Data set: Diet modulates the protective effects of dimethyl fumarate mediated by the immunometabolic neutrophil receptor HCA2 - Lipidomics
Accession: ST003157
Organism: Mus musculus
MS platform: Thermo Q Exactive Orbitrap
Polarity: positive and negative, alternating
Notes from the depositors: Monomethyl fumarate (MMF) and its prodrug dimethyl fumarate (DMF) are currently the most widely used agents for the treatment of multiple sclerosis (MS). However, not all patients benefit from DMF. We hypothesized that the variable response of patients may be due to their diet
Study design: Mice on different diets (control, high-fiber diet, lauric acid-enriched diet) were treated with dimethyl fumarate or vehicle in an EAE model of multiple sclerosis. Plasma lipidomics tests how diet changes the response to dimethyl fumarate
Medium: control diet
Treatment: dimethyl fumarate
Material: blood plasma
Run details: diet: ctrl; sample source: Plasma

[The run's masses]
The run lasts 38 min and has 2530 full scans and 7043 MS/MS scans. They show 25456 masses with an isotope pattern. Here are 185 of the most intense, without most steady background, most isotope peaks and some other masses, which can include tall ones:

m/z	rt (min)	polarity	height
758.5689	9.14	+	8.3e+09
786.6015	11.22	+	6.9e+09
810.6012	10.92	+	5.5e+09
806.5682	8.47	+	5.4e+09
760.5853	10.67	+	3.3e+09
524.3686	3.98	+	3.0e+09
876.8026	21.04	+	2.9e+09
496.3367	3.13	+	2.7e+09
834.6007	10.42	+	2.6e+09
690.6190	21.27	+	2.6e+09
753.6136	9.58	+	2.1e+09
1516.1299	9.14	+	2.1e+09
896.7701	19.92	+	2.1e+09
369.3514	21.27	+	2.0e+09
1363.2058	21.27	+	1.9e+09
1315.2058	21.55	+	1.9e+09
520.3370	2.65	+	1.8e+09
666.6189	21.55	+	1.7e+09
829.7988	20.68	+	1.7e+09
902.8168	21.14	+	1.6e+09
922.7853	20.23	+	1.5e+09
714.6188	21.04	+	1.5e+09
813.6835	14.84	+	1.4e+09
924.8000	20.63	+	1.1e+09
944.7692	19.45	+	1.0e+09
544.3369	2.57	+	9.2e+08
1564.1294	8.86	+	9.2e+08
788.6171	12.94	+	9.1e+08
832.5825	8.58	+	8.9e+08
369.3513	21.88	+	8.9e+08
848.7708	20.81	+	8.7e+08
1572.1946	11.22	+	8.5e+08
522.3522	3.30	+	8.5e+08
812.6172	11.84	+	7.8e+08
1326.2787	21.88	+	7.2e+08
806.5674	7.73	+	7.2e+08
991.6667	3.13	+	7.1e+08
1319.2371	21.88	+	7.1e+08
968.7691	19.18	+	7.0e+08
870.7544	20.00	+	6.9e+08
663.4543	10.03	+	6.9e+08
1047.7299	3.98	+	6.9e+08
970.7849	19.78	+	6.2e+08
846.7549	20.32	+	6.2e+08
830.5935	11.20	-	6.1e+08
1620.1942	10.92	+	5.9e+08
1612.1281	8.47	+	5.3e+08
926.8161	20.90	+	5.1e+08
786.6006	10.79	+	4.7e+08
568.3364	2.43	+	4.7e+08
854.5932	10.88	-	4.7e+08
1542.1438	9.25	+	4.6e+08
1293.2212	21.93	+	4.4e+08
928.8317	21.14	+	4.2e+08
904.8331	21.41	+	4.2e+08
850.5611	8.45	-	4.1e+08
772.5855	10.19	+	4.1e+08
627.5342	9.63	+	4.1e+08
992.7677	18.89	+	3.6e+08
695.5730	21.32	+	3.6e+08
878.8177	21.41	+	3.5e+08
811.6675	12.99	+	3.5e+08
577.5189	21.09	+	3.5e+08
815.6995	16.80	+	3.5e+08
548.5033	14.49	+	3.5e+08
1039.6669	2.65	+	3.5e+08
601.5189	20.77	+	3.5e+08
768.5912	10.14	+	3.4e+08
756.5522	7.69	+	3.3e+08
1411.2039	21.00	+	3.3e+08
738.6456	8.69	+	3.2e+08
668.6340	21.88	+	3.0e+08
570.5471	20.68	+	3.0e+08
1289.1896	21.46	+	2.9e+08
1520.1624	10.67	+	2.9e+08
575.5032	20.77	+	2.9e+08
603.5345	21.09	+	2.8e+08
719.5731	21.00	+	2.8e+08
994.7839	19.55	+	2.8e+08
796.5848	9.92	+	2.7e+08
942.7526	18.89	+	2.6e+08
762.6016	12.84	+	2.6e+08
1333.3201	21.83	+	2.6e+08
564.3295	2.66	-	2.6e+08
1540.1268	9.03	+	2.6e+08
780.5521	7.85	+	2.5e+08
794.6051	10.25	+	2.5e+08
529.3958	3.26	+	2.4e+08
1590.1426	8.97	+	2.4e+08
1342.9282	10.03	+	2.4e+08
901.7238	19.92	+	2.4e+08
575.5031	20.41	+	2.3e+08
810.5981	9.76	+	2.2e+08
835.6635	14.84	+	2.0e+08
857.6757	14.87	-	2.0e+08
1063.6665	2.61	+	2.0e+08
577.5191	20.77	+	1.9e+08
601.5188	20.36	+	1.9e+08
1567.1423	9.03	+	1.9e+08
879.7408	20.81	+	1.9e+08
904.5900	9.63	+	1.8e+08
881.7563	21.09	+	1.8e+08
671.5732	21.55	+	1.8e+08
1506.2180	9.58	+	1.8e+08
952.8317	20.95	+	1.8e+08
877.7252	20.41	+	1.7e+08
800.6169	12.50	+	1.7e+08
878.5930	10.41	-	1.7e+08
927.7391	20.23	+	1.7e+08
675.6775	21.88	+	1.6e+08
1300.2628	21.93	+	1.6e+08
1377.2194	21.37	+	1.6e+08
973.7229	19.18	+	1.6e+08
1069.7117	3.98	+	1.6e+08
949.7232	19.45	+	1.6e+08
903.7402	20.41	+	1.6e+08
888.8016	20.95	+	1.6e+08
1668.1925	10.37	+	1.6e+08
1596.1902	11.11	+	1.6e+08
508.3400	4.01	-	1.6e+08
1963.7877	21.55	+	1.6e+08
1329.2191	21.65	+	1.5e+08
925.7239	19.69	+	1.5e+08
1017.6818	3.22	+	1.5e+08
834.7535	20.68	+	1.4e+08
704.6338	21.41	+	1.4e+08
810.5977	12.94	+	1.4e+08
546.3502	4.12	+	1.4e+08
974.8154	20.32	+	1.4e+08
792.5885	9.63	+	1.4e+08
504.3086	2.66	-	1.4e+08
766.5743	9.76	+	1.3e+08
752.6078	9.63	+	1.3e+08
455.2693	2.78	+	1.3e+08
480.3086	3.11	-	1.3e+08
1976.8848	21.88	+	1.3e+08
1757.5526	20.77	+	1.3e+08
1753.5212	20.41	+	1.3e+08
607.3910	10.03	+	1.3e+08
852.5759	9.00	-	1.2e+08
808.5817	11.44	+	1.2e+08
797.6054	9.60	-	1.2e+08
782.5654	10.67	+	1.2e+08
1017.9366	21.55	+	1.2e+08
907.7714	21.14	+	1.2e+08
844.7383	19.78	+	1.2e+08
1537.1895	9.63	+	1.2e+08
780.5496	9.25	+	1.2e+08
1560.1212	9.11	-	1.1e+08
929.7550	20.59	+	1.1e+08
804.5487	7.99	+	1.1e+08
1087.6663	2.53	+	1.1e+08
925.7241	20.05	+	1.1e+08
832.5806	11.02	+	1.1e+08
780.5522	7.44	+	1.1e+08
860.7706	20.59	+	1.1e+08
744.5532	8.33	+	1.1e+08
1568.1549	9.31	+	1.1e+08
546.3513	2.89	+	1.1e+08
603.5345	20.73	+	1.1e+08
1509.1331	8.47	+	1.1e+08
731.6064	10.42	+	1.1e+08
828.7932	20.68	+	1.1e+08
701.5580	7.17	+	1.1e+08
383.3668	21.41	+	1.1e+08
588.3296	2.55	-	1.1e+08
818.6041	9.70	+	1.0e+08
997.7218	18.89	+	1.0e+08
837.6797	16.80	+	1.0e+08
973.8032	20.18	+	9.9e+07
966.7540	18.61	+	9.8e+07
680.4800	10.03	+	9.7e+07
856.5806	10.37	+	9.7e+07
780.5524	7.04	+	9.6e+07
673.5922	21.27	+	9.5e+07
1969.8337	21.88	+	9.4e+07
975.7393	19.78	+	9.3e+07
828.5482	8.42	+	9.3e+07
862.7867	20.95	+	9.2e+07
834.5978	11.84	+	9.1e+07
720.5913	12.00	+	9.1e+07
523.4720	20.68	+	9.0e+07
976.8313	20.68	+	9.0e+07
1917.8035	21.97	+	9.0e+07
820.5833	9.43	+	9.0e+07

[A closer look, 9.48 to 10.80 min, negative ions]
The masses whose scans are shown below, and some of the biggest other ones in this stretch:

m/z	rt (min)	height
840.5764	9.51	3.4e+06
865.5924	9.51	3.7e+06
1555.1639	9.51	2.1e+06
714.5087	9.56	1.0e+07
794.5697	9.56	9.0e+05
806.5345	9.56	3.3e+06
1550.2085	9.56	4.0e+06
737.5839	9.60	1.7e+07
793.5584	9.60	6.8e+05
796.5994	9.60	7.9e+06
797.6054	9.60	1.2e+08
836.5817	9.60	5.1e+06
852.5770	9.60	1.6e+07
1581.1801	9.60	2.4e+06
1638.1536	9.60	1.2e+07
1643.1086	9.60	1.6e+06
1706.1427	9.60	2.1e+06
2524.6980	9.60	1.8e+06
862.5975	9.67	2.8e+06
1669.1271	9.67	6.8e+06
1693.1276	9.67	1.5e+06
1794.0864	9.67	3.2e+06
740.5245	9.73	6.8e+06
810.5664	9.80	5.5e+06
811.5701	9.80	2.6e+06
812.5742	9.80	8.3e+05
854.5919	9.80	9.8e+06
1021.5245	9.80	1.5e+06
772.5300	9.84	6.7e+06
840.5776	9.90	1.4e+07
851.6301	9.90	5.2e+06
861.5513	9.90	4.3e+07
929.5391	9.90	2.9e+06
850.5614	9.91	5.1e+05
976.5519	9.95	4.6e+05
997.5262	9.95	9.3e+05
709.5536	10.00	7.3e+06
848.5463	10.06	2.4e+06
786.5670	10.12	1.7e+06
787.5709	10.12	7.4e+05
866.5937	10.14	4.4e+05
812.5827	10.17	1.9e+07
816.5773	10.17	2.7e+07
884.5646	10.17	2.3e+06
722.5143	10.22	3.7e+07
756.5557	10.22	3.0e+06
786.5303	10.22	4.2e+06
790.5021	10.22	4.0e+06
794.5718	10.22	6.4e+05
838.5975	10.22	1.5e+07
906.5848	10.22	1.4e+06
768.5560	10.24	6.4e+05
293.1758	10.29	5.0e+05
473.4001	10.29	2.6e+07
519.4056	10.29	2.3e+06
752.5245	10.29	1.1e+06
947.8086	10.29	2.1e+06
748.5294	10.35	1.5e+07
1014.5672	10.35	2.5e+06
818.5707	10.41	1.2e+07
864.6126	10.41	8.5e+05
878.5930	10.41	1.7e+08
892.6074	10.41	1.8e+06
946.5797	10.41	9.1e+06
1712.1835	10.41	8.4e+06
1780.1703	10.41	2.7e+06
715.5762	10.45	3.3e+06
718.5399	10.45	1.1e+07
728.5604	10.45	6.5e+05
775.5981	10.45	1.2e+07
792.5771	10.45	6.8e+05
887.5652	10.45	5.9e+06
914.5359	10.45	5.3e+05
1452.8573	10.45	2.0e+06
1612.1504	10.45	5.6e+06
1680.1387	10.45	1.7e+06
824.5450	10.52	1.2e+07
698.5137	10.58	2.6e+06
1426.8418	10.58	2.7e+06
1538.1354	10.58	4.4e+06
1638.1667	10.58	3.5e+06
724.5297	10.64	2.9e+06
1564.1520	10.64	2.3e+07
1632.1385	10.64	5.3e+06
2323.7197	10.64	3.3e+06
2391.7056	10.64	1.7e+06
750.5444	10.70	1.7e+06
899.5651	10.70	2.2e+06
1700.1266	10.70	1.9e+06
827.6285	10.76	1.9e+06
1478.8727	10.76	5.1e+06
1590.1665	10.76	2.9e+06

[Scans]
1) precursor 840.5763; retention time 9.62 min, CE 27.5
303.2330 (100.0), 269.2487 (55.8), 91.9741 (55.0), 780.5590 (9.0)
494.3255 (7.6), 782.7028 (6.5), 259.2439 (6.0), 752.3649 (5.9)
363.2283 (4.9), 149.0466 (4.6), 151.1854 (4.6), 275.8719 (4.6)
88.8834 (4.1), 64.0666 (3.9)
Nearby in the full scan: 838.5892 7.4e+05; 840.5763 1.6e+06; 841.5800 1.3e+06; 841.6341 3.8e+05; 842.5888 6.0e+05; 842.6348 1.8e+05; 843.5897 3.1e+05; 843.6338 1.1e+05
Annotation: Fragments are those of a phosphatidylcholine. Mass fits PC 17:0_20:4, C45H82NO8P, as [M+HCOO]-. Chain lengths come from the fragments; sn-positions and double-bond positions are open.
Fragment ions: 149.0466 = C5H9O5-; 259.2439 = C19H31-; 269.2487 = C17H33O2-; 303.2330 = C20H31O2-; 494.3255 = C24H49NO7P-; 780.5590 = C44H79NO8P- (loss of C2H4O2)

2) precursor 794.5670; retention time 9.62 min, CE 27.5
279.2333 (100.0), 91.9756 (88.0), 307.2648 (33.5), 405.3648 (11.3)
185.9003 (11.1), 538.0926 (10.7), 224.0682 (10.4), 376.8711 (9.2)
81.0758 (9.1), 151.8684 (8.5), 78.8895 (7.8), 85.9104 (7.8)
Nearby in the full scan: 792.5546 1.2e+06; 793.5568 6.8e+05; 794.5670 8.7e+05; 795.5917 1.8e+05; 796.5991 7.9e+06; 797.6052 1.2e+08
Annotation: Comes out with scan 1, and together they fit one molecule, C45H82NO8P, as [M+HCOO]- there and [M-H]- here. The ion is then C45H81NO8P-.
Fragment ions: 224.0682 = C11H12O5-•; 279.2333 = C18H31O2-; 307.2648 = C20H35O2-

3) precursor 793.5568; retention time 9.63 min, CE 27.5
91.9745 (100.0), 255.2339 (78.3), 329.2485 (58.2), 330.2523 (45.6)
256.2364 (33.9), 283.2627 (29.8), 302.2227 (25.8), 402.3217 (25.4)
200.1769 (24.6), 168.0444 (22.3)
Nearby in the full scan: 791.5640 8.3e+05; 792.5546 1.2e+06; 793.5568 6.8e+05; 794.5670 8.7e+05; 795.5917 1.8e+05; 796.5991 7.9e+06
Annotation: A weak lead: PE 40:5, C45H80NO8P, [M-H]-. The selected precursor is its M+1 isotope peak. (p = 0.61)

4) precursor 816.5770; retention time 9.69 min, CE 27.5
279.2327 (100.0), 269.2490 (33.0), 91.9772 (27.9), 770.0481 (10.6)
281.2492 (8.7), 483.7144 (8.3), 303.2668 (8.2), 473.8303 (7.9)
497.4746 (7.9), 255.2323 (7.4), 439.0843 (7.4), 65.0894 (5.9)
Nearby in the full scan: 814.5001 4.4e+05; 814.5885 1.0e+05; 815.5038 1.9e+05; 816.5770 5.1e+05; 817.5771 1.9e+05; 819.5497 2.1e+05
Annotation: Best ion formula, uncertain: C44H83NO10P-.
Fragment ions: 255.2323 = C16H31O2-; 269.2490 = C17H33O2-; 279.2327 = C18H31O2-; 281.2492 = C18H33O2-; 497.4746 = C35H61O-

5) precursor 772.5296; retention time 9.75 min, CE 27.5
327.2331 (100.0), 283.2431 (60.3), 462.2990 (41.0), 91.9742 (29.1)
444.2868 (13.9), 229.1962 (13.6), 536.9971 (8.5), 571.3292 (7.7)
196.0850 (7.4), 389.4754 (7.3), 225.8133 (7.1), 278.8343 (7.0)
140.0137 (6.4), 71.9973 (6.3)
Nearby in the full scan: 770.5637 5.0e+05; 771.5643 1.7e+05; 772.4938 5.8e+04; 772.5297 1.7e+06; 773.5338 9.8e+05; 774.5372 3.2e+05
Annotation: A weak lead: PE O-40:8, C45H76NO7P, [M-H]-. (p = 0.57).
Fragment ions: 229.1962 = C17H25-; 283.2431 = C21H31-; 444.2868 = C23H43NO5P-; 462.2990 = C23H45NO6P-

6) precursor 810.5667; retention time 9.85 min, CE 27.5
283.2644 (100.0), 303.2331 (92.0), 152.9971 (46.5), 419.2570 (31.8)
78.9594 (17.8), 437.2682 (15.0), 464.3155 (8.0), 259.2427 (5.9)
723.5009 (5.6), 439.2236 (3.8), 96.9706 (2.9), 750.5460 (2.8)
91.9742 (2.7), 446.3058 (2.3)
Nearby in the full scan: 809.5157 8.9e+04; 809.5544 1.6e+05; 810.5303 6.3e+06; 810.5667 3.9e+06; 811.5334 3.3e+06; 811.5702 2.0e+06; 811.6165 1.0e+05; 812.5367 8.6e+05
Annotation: Likely formula C44H80NO7P ([M+HCOO]-, ion C45H81NO9P-). (p = 0.91) Likely class: Glycerophospholipids. A better scan would help confirm this. The spectrum may be mixed.
Fragment ions: 78.9594 = O3P-; 152.9971 = C3H6O5P-; 259.2427 = C19H31-; 283.2644 = C18H35O2-; 303.2331 = C20H31O2-; 419.2570 = C21H40O6P-; 464.3155 = C23H47NO6P-; 723.5009 = C41H72O8P- (loss of C4H9NO)

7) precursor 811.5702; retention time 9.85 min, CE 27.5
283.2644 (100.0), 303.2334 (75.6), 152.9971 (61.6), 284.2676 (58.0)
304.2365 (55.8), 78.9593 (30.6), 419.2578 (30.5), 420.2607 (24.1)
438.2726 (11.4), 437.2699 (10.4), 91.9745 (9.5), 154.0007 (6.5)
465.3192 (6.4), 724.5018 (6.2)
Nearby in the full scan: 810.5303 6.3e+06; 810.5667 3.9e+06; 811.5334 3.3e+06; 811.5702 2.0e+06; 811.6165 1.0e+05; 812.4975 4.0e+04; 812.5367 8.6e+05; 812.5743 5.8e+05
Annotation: Probably PC O-36:5, C44H80NO7P, as [M+HCOO]-. The selected precursor is its M+1 isotope peak. (p = 0.89) The spectrum may be mixed.

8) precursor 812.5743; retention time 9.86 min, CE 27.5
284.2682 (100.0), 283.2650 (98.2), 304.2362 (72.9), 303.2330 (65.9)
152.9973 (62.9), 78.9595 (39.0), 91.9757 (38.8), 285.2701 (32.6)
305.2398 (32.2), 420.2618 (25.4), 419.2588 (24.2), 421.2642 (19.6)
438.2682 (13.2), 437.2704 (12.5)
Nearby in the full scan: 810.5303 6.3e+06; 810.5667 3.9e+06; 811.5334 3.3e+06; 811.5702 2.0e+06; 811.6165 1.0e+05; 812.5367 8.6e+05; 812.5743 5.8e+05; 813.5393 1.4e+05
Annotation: Best ion formula, uncertain: C45H81NO9P-. The selected precursor is its M+2 isotope peak. (p = 0.72) The spectrum may be mixed.

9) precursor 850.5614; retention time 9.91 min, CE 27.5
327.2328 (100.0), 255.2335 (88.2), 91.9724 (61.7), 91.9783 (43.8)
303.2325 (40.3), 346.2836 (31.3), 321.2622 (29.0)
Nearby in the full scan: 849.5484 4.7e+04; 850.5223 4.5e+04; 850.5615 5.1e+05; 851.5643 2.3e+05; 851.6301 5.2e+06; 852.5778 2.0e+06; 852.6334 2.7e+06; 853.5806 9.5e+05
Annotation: Likely formula C46H80NO8P ([M+HCOO]-, ion C47H81NO10P-). (p = 0.78). Likely class: Glycerophospholipids.
Fragment ions: 255.2335 = C16H31O2-; 303.2325 = C20H31O2-; 321.2622 = C24H33-

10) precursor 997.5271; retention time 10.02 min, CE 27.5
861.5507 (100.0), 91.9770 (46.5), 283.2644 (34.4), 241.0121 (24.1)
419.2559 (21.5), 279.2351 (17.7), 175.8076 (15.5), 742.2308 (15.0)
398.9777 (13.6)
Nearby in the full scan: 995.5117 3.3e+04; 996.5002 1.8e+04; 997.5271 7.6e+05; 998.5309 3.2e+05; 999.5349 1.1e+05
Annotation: Best ion formula, uncertain: C49H83NaO17P-. This ion alone may not settle the call.

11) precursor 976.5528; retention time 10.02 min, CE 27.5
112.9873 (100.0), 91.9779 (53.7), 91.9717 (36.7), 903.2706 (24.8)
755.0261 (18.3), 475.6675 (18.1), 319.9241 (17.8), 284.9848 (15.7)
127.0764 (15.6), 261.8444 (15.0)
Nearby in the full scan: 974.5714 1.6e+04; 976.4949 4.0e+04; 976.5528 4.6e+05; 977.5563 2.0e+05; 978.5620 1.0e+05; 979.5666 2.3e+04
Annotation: Best ion formula, uncertain: C52H83NO14P-. This ion alone may not settle the call. Much of the strong signal is not assigned to this ion.

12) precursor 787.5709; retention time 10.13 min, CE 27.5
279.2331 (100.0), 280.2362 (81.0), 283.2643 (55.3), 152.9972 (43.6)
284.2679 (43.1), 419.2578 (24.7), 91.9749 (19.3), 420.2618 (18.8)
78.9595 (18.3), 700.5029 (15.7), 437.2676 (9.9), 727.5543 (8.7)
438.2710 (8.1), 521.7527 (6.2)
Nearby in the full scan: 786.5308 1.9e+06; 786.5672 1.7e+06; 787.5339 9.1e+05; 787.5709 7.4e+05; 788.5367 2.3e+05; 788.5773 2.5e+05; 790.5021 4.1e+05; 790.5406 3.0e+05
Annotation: Probably PC O-34:3, C42H80NO7P, as [M+HCOO]-. The selected precursor is its M+1 isotope peak. (p = 0.81) The spectrum may be mixed.

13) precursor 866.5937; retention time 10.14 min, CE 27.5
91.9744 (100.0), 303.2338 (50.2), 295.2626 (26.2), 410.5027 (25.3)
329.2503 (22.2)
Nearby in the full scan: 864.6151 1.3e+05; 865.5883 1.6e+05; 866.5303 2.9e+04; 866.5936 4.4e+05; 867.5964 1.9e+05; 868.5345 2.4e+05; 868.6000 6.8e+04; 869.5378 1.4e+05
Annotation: Best ion formula, uncertain: C48H85NO10P-. (p = 0.81). Likely class: Glycerophospholipids.
Fragment ions: 303.2338 = C20H31O2-; 329.2503 = C22H33O2-

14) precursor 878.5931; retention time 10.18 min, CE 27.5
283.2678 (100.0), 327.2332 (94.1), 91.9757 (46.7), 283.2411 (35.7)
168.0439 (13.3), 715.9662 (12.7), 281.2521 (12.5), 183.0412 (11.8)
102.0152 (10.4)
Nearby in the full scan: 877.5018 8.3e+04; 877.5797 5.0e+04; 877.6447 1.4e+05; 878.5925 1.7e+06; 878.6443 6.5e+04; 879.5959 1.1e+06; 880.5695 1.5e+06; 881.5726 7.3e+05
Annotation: Ion formula C49H85NO10P-; adduct and structure open. A better scan would help confirm this.

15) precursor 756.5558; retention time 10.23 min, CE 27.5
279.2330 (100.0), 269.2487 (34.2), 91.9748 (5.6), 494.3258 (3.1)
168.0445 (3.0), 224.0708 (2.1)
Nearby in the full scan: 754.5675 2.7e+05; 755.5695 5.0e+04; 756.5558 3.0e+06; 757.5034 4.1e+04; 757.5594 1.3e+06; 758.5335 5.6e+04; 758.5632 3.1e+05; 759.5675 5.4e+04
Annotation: Likely formula C42H80NO8P ([M-H]-, ion C42H79NO8P-). (p = 0.97). Likely class: Glycerophospholipids.
Fragment ions: 269.2487 = C17H33O2-; 279.2330 = C18H31O2-

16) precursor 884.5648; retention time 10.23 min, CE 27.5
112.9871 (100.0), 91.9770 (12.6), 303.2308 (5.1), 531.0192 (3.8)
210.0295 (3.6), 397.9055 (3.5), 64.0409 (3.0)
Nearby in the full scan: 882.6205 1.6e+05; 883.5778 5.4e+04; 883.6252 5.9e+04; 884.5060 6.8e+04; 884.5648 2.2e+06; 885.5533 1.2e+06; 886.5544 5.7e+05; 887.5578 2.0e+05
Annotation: Ion formula C45H84NNaO12P-; adduct and structure open. This ion alone may not settle the call. (p = 0.96).
Fragment ions: 112.9871 = C2H2NaO4-; 303.2308 = C18H32NaO2-

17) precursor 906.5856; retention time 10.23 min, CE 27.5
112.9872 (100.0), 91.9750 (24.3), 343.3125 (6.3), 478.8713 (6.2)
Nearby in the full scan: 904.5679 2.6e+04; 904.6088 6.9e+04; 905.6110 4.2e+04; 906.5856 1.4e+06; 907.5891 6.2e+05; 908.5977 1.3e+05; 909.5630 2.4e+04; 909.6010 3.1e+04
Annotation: Ion formula C48H86NNaO11P-; adduct and structure open. This ion alone may not settle the call. (p = 0.98).
Fragment ions: 112.9872 = C2H2NaO4-

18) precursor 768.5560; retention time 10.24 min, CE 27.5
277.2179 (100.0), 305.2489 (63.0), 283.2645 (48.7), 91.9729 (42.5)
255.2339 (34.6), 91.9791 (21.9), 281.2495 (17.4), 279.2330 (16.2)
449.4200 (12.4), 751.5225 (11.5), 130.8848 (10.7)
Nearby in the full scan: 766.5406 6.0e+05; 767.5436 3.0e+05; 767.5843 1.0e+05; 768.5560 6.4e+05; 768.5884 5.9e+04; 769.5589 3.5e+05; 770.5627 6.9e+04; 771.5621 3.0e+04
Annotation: Likely formula C43H80NO8P ([M-H]-, ion C43H79NO8P-). (p = 0.90). Likely class: Glycerophospholipids.
Candidates for C43H80NO8P [M-H]-, with the chance of each: PE-NMe2(18:3(9Z,12Z,15Z)/18:0), CCC=CCC=CCC=CCCCCCCCC(=O)OCC(COP(=O)(O)OCCN(C)C)OC(=O)CCCCCCCCCCCCCCCCC (0.29); something else (0.71)
Fragment ions: 255.2339 = C16H31O2-; 277.2179 = C18H29O2-; 279.2330 = C18H31O2-; 281.2495 = C18H33O2-; 283.2645 = C18H35O2-; 305.2489 = C20H33O2-; 449.4200 = C33H53-

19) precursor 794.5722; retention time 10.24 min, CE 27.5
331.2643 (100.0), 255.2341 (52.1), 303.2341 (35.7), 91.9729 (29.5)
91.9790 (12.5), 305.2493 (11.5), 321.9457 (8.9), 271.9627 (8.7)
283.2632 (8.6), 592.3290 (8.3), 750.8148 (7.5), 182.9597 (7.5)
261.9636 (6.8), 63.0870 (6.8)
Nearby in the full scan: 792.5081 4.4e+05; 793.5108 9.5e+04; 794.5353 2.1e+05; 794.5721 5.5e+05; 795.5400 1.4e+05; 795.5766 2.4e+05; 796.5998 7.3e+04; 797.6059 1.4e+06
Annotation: Likely formula C45H82NO8P ([M-H]-, ion C45H81NO8P-). (p = 0.96). Likely class: Glycerophospholipids.
Candidates for C45H82NO8P [M-H]-, with the chance of each: PE-NMe2(22:4(7Z,10Z,13Z,16Z)/16:0), CCCCCC=CCC=CCC=CCC=CCCCCCC(=O)OCC(COP(=O)(O)OCCN(C)C)OC(=O)CCCCCCCCCCCCCCC (0.14); PE-NMe2(16:0/22:4(7Z,10Z,13Z,16Z)), CCCCCC=CCC=CCC=CCC=CCCCCCC(=O)OC(COC(=O)CCCCCCCCCCCCCCC)COP(=O)(O)OCCN(C)C (0.14); PE-NMe2(18:1(11Z)/20:3(8Z,11Z,14Z)), CCCCCC=CCC=CCC=CCCCCCCC(=O)OC(COC(=O)CCCCCCCCCC=CCCCCCC)COP(=O)(O)OCCN(C)C (0.04); PE-NMe2(20:3(8Z,11Z,14Z)/18:1(9Z)), CCCCCC=CCC=CCC=CCCCCCCC(=O)OCC(COP(=O)(O)OCCN(C)C)OC(=O)CCCCCCCC=CCCCCCCCC (0.04); something else (0.64)
Fragment ions: 255.2341 = C16H31O2-; 283.2632 = C18H35O2-; 303.2341 = C20H31O2-; 305.2493 = C20H33O2-; 331.2643 = C22H35O2-

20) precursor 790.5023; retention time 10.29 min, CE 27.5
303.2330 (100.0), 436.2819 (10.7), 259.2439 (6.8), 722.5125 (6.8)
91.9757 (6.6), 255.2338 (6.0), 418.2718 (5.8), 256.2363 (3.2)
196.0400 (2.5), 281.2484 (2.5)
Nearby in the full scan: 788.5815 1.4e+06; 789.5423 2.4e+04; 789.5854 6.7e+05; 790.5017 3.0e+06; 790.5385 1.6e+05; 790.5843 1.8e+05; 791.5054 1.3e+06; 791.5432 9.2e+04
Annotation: [M-H+HCOONa]- of PE O-36:5, C41H74NO7P. This ion alone may not settle the call. (p = 0.91).
Fragment ions: 255.2338 = C16H31O2-; 259.2439 = C19H31-

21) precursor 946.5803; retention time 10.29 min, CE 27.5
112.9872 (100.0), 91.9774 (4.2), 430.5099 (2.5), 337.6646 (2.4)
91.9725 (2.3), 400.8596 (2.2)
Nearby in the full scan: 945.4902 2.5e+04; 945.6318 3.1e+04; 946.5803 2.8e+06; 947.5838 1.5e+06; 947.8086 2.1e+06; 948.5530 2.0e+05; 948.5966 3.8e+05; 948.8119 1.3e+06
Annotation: Comes out with scan 14, and together they fit one molecule, C49H86NO10P, as [M-H]- there and [M-H+HCOONa]- here. The ion is then C50H86NNaO12P-.
Fragment ions: 112.9872 = C2H2NaO4-

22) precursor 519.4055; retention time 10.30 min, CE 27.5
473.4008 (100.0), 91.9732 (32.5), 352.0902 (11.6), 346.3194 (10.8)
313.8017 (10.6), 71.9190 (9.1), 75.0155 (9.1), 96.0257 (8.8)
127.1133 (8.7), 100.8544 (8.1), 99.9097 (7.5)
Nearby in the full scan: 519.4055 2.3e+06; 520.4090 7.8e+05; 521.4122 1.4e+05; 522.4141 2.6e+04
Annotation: Ion formula C32H55O5-; adduct and structure open. (p = 0.92).
Fragment ions: 127.1133 = C8H15O-; 473.4008 = C31H53O3- (loss of CH2O2)

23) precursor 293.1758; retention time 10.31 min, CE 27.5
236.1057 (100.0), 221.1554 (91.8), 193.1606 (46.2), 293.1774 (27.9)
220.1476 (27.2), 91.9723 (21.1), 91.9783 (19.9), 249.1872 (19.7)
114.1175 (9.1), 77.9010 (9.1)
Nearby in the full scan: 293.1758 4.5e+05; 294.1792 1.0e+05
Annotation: [M-H]- of C17H26O4; probably CC(C)(C)C1=CC(O)(CCC(=O)O)C=C(C(C)(C)C)C1=O or a near isomer. (p = 0.79). Likely class: Prenol lipids.
Candidates for C17H26O4 [M-H]-, with the chance of each: CC(C)(C)C1=CC(O)(CCC(=O)O)C=C(C(C)(C)C)C1=O (0.43); something else (0.57)
Fragment ions: 193.1606 = C13H21O-; 220.1476 = C14H20O2-•; 221.1554 = C14H21O2- (loss of C3H4O2); 236.1057 = C13H16O4-•; 249.1872 = C16H25O2- (loss of CO2); 293.1774 = C17H25O4- precursor

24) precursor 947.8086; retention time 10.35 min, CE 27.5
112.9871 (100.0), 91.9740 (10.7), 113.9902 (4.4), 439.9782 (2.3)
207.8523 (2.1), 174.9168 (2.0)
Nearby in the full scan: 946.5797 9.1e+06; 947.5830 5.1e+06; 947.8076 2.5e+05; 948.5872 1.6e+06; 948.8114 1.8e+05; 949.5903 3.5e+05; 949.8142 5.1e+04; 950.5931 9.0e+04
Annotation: Best ion formula, uncertain: C62H107O6-. This ion alone may not settle the call. The spectrum may be mixed.

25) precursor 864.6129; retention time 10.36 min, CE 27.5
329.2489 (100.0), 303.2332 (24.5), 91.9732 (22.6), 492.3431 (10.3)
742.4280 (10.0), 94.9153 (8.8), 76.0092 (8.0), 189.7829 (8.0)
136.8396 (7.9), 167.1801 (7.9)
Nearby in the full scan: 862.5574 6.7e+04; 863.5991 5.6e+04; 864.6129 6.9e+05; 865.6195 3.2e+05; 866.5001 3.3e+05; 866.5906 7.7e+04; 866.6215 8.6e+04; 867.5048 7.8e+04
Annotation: Probably PC O-40:6, C48H86NO7P, as [M+HCOO]-. (p = 0.84).
Fragment ions: 167.1801 = C12H23-; 303.2332 = C20H31O2-; 329.2489 = C22H33O2-

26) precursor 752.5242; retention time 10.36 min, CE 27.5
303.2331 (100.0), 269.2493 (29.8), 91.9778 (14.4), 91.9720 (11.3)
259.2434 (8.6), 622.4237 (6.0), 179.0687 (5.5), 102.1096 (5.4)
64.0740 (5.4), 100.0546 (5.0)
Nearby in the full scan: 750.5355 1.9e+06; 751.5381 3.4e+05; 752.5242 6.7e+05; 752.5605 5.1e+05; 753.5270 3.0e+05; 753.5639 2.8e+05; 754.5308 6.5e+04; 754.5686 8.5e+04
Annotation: Likely formula C42H76NO8P ([M-H]-, ion C42H75NO8P-). (p = 0.96). Likely class: Glycerophospholipids.
Fragment ions: 259.2434 = C19H31-; 269.2493 = C17H33O2-; 303.2331 = C20H31O2-; 622.4237 = C35H61NO6P-

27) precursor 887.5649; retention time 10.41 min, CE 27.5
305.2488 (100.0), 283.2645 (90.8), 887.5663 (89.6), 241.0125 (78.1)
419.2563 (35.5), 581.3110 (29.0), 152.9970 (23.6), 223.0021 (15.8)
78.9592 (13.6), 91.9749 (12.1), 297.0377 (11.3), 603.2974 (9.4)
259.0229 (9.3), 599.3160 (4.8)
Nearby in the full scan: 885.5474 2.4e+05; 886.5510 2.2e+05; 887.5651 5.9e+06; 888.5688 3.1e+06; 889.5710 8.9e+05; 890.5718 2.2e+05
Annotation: The fragments point to phosphatidylinositol: PI 18:0_20:3, C47H85O13P, [M-H]-.
Fragment ions: 78.9592 = O3P-; 152.9970 = C3H6O5P-; 223.0021 = C6H8O7P-; 241.0125 = C6H10O8P-; 259.0229 = C6H12O9P-; 283.2645 = C18H35O2-; 305.2488 = C20H33O2-; 419.2563 = C21H40O6P-; 581.3110 = C27H50O11P-; 603.2974 = C29H48O11P-; 887.5663 = C47H84O13P- precursor

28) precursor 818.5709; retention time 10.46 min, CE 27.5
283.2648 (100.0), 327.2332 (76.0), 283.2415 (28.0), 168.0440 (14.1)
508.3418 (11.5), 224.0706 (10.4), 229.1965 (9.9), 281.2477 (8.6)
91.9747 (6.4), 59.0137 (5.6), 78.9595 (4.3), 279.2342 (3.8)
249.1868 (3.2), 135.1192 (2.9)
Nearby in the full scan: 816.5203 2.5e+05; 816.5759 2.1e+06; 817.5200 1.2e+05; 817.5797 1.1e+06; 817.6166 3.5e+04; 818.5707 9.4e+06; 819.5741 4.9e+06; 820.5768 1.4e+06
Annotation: Likely formula C47H82NO8P ([M-H]-, ion C47H81NO8P-). (p = 0.97). Likely class: Glycerophospholipids.
Fragment ions: 59.0137 = C2H3O2-; 78.9595 = O3P-; 168.0440 = C4H11NO4P-; 224.0706 = C7H15NO5P-; 229.1965 = C17H25-; 281.2477 = C18H33O2-; 283.2648 = C18H35O2-

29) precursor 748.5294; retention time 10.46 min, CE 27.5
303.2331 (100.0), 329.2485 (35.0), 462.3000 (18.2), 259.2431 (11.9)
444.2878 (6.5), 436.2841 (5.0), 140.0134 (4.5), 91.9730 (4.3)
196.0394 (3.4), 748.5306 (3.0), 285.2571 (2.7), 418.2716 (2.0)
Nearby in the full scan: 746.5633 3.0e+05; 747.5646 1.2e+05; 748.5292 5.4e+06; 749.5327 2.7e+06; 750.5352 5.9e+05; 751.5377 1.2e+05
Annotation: Likely formula C43H76NO7P ([M-H]-, ion C43H75NO7P-). (p = 0.99). Likely class: Glycerophospholipids.
Fragment ions: 140.0134 = C2H7NO4P-; 259.2431 = C19H31-; 303.2331 = C20H31O2-; 329.2485 = C22H33O2-; 436.2841 = C21H43NO6P-; 444.2878 = C23H43NO5P-; 462.3000 = C23H45NO6P-; 748.5306 = C43H75NO7P- precursor

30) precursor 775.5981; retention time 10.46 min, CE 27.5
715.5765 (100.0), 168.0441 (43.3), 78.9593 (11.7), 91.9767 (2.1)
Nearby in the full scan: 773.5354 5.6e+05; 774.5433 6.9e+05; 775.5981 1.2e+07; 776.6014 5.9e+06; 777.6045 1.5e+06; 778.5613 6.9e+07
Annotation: Level 3: SM 36:1;O2 | C41H83N2O6P | [M+HCOO]-.
Fragment ions: 78.9593 = O3P-; 168.0441 = C4H11NO4P-; 715.5765 = C40H80N2O6P- (loss of C2H4O2)

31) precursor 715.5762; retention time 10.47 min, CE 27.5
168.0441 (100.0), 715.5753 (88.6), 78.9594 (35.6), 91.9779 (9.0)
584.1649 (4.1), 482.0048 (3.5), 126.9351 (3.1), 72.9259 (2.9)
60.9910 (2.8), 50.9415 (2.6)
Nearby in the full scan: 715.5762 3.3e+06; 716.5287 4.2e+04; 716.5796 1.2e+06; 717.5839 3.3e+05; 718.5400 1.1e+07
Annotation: Comes out with scan 30, whose fragments include this mass, so it may be a piece broken off in the ion source. Without that clue: Ion formula C40H80N2O6P-; adduct and structure open. This ion alone may not settle the call. (p = 0.98).
Fragment ions: 78.9594 = O3P-; 168.0441 = C4H11NO4P-; 715.5753 = C40H80N2O6P- precursor

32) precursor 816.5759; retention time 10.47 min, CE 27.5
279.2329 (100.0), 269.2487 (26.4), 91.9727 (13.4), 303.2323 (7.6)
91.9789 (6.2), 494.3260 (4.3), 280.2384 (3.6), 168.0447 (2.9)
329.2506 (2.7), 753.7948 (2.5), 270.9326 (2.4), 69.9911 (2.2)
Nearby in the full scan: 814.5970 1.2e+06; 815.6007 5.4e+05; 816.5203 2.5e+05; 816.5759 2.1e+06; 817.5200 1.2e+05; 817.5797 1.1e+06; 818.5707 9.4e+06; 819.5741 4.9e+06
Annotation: Best ion formula, uncertain: C44H83NO10P-.
Fragment ions: 269.2487 = C17H33O2-; 279.2329 = C18H31O2-; 303.2323 = C20H31O2-; 494.3260 = C24H49NO7P-

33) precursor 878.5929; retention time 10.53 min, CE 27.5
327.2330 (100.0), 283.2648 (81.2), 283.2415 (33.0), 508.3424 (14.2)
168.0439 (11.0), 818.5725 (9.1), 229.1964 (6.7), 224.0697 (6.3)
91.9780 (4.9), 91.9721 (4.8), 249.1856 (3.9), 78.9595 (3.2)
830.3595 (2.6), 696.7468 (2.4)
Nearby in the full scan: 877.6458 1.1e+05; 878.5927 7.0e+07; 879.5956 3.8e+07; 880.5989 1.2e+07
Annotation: PC 18:0_22:6, C48H84NO8P, [M+HCOO]-; phosphatidylcholine by its class-specific fragments. Double-bond positions are not determined.
Fragment ions: 168.0439 = C4H11NO4P-; 224.0697 = C7H15NO5P-; 229.1964 = C17H25-; 283.2648 = C18H35O2-; 818.5725 = C47H81NO8P- (loss of C2H4O2)

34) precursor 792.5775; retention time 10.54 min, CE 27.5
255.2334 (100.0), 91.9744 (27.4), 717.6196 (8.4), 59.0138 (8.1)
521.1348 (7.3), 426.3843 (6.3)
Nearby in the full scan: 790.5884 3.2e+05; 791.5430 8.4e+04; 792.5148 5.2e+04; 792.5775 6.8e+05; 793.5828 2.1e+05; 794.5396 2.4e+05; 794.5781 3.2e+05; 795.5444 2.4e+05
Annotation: A weak lead: PC 33:0, C41H82NO8P, [M+HCOO]-. (p = 0.59).
Fragment ions: 59.0138 = C2H3O2-; 255.2334 = C16H31O2-

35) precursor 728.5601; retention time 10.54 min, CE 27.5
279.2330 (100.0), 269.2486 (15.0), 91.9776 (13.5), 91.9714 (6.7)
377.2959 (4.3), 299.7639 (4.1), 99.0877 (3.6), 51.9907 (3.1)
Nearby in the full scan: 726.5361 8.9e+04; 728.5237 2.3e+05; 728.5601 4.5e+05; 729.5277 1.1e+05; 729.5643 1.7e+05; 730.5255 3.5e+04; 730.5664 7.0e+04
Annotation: Likely formula C41H80NO7P ([M-H]-, ion C41H79NO7P-). (p = 0.97). Likely class: Glycerophospholipids.
Fragment ions: 269.2486 = C17H33O2-; 279.2330 = C18H31O2-

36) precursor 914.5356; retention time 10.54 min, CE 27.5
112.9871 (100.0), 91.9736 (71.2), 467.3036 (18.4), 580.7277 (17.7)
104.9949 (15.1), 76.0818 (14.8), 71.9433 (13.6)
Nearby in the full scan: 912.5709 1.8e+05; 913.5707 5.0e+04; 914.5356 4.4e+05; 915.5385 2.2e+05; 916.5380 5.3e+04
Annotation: Best ion formula, uncertain: C45H80F3NO12P-. This ion alone may not settle the call. (p = 0.63).
Fragment ions: 104.9949 = C4F3-; 112.9871 = C2F3O2-

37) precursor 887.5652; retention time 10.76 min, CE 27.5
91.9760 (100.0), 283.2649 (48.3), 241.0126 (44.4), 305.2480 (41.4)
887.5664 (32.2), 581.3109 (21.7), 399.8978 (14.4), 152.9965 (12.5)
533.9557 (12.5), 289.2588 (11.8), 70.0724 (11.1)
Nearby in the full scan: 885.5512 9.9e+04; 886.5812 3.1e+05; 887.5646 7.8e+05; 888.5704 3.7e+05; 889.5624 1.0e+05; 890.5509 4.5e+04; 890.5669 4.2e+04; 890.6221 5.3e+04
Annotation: The fragments point to phosphatidylinositol: PI 18:0_20:3, C47H85O13P, [M-H]-. Double-bond positions are not determined.
Fragment ions: 152.9965 = C3H6O5P-; 241.0126 = C6H10O8P-; 283.2649 = C18H35O2-; 305.2480 = C20H33O2-; 581.3109 = C27H50O11P-; 887.5664 = C47H84O13P- precursor

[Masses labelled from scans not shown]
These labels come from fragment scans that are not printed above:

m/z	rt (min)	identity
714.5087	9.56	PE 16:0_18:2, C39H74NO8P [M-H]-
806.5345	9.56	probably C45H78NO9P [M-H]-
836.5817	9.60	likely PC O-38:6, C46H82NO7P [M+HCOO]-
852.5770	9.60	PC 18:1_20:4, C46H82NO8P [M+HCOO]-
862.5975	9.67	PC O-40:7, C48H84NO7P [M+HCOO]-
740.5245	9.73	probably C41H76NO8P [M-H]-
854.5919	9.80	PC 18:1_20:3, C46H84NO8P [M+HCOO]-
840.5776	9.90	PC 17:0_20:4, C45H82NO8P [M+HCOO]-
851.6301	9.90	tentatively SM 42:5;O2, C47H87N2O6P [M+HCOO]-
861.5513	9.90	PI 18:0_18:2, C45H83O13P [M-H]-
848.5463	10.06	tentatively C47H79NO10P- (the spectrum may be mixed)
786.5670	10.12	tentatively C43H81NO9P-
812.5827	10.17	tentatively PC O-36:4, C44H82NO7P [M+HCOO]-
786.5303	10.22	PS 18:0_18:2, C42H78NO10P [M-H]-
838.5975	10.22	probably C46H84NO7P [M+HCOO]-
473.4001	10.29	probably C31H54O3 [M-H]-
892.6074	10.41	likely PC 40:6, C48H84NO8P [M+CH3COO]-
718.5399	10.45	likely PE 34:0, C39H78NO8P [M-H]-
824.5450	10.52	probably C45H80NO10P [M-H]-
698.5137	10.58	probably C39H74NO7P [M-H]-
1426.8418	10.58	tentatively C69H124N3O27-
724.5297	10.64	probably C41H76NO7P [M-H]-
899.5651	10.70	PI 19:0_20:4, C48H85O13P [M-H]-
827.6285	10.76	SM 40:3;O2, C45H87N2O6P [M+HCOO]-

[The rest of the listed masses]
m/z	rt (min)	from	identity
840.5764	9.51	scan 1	PC 17:0_20:4, C45H82NO8P [M+HCOO]-
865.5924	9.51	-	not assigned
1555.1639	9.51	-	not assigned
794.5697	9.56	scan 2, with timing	probably [M-H]- of the molecule that gives 840.5764 (PC 17:0_20:4)
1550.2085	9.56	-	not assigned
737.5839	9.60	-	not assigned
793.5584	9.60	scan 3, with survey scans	probably an isotope peak of 792.5552
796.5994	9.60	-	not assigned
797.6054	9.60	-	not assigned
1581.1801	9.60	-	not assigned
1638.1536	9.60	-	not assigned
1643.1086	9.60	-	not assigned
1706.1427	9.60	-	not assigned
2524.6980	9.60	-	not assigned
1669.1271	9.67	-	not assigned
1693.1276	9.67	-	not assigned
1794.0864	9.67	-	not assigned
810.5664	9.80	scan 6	probably C44H80NO7P [M+HCOO]- (the spectrum may be mixed)
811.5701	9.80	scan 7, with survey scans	probably an isotope peak of 810.5664
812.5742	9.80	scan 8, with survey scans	probably an isotope peak of 810.5664
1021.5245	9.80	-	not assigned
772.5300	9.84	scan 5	tentatively PE O-40:8, C45H76NO7P [M-H]-
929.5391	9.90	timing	probably [M-H+HCOONa]- of the molecule that gives 861.5513 (PI 18:0_18:2)
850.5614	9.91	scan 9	probably C46H80NO8P [M+HCOO]-
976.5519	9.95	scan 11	tentatively C52H83NO14P- (the spectrum may be mixed)
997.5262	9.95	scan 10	tentatively C49H83NaO17P-
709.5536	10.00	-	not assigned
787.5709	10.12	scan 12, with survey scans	probably an isotope peak of 786.5670
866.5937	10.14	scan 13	tentatively C48H85NO10P-
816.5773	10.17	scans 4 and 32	tentatively C44H83NO10P-
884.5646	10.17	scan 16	probably C45H84NNaO12P-
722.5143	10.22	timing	probably [M-H]- of the molecule that gives 790.5021 (likely PE O-36:5)
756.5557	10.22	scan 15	probably C42H80NO8P [M-H]-
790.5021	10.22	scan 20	likely PE O-36:5, C41H74NO7P [M-H+HCOONa]-
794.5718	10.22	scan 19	probably C45H82NO8P [M-H]-
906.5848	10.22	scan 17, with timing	probably [M+HCOO+HCOONa]- of the molecule that gives 838.5975 (C46H84NO7P)
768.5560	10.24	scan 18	probably C43H80NO8P [M-H]-
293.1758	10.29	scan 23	likely CC(C)(C)C1=CC(O)(CCC(=O)O)C=C(C(C)(C)C)C1=O or an isomer, C17H26O4 [M-H]-, usually a lab contaminant
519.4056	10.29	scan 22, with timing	probably [M+HCOO]- of the molecule that gives 473.4001 (C31H54O3)
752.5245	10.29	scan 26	probably C42H76NO8P [M-H]-
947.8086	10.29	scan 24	tentatively C62H107O6- (the spectrum may be mixed)
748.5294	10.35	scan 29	probably C43H76NO7P [M-H]-
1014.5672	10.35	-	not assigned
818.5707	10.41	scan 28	probably C47H82NO8P [M-H]-
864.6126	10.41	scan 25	likely PC O-40:6, C48H86NO7P [M+HCOO]-
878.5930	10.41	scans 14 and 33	PC 18:0_22:6, C48H84NO8P [M+HCOO]-
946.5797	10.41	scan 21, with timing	probably [M+HCOO+HCOONa]- of the molecule that gives 878.5930 (PC 18:0_22:6)
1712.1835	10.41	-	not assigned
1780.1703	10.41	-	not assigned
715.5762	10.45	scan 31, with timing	C40H80N2O6P-, probably an in-source fragment of the molecule that gives 775.5981 (SM 36:1;O2)
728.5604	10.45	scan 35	probably C41H80NO7P [M-H]-
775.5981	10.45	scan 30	SM 36:1;O2, C41H83N2O6P [M+HCOO]-
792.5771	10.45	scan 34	tentatively PC 33:0, C41H82NO8P [M+HCOO]-
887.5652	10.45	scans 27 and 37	PI 18:0_20:3, C47H85O13P [M-H]-
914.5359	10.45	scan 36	tentatively C45H80F3NO12P-
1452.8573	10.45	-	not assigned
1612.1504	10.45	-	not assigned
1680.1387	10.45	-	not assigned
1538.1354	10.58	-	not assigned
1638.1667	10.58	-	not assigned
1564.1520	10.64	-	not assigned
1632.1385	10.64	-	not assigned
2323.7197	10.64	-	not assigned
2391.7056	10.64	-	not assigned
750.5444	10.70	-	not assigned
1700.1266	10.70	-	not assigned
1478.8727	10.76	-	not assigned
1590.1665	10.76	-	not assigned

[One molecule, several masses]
- At 9.51 min, 2 masses probably come from one molecule, PC 17:0_20:4 (C45H82NO8P): 840.5764 [M+HCOO]- and 794.5697 [M-H]-.
- At 9.90 min, 2 masses probably come from one molecule, PI 18:0_18:2 (C45H83O13P): 861.5513 [M-H]- and 929.5391 [M-H+HCOONa]-.
- At 10.22 min, 2 masses probably come from one molecule, likely PE O-36:5 (C41H74NO7P): 790.5021 [M-H+HCOONa]- and 722.5143 [M-H]-.
- At 10.22 min, 2 masses probably come from one molecule, C46H84NO7P: 838.5975 [M+HCOO]- and 906.5848 [M+HCOO+HCOONa]-.
- At 10.29 min, 2 masses probably come from one molecule, C31H54O3: 473.4001 [M-H]- and 519.4056 [M+HCOO]-.
- At 10.41 min, 2 masses probably come from one molecule, PC 18:0_22:6 (C48H84NO8P): 878.5930 [M+HCOO]- and 946.5797 [M+HCOO+HCOONa]-.
- At 10.45 min, 2 masses probably come from one molecule, SM 36:1;O2 (C41H83N2O6P): 775.5981 [M+HCOO]- and 715.5762 fragment.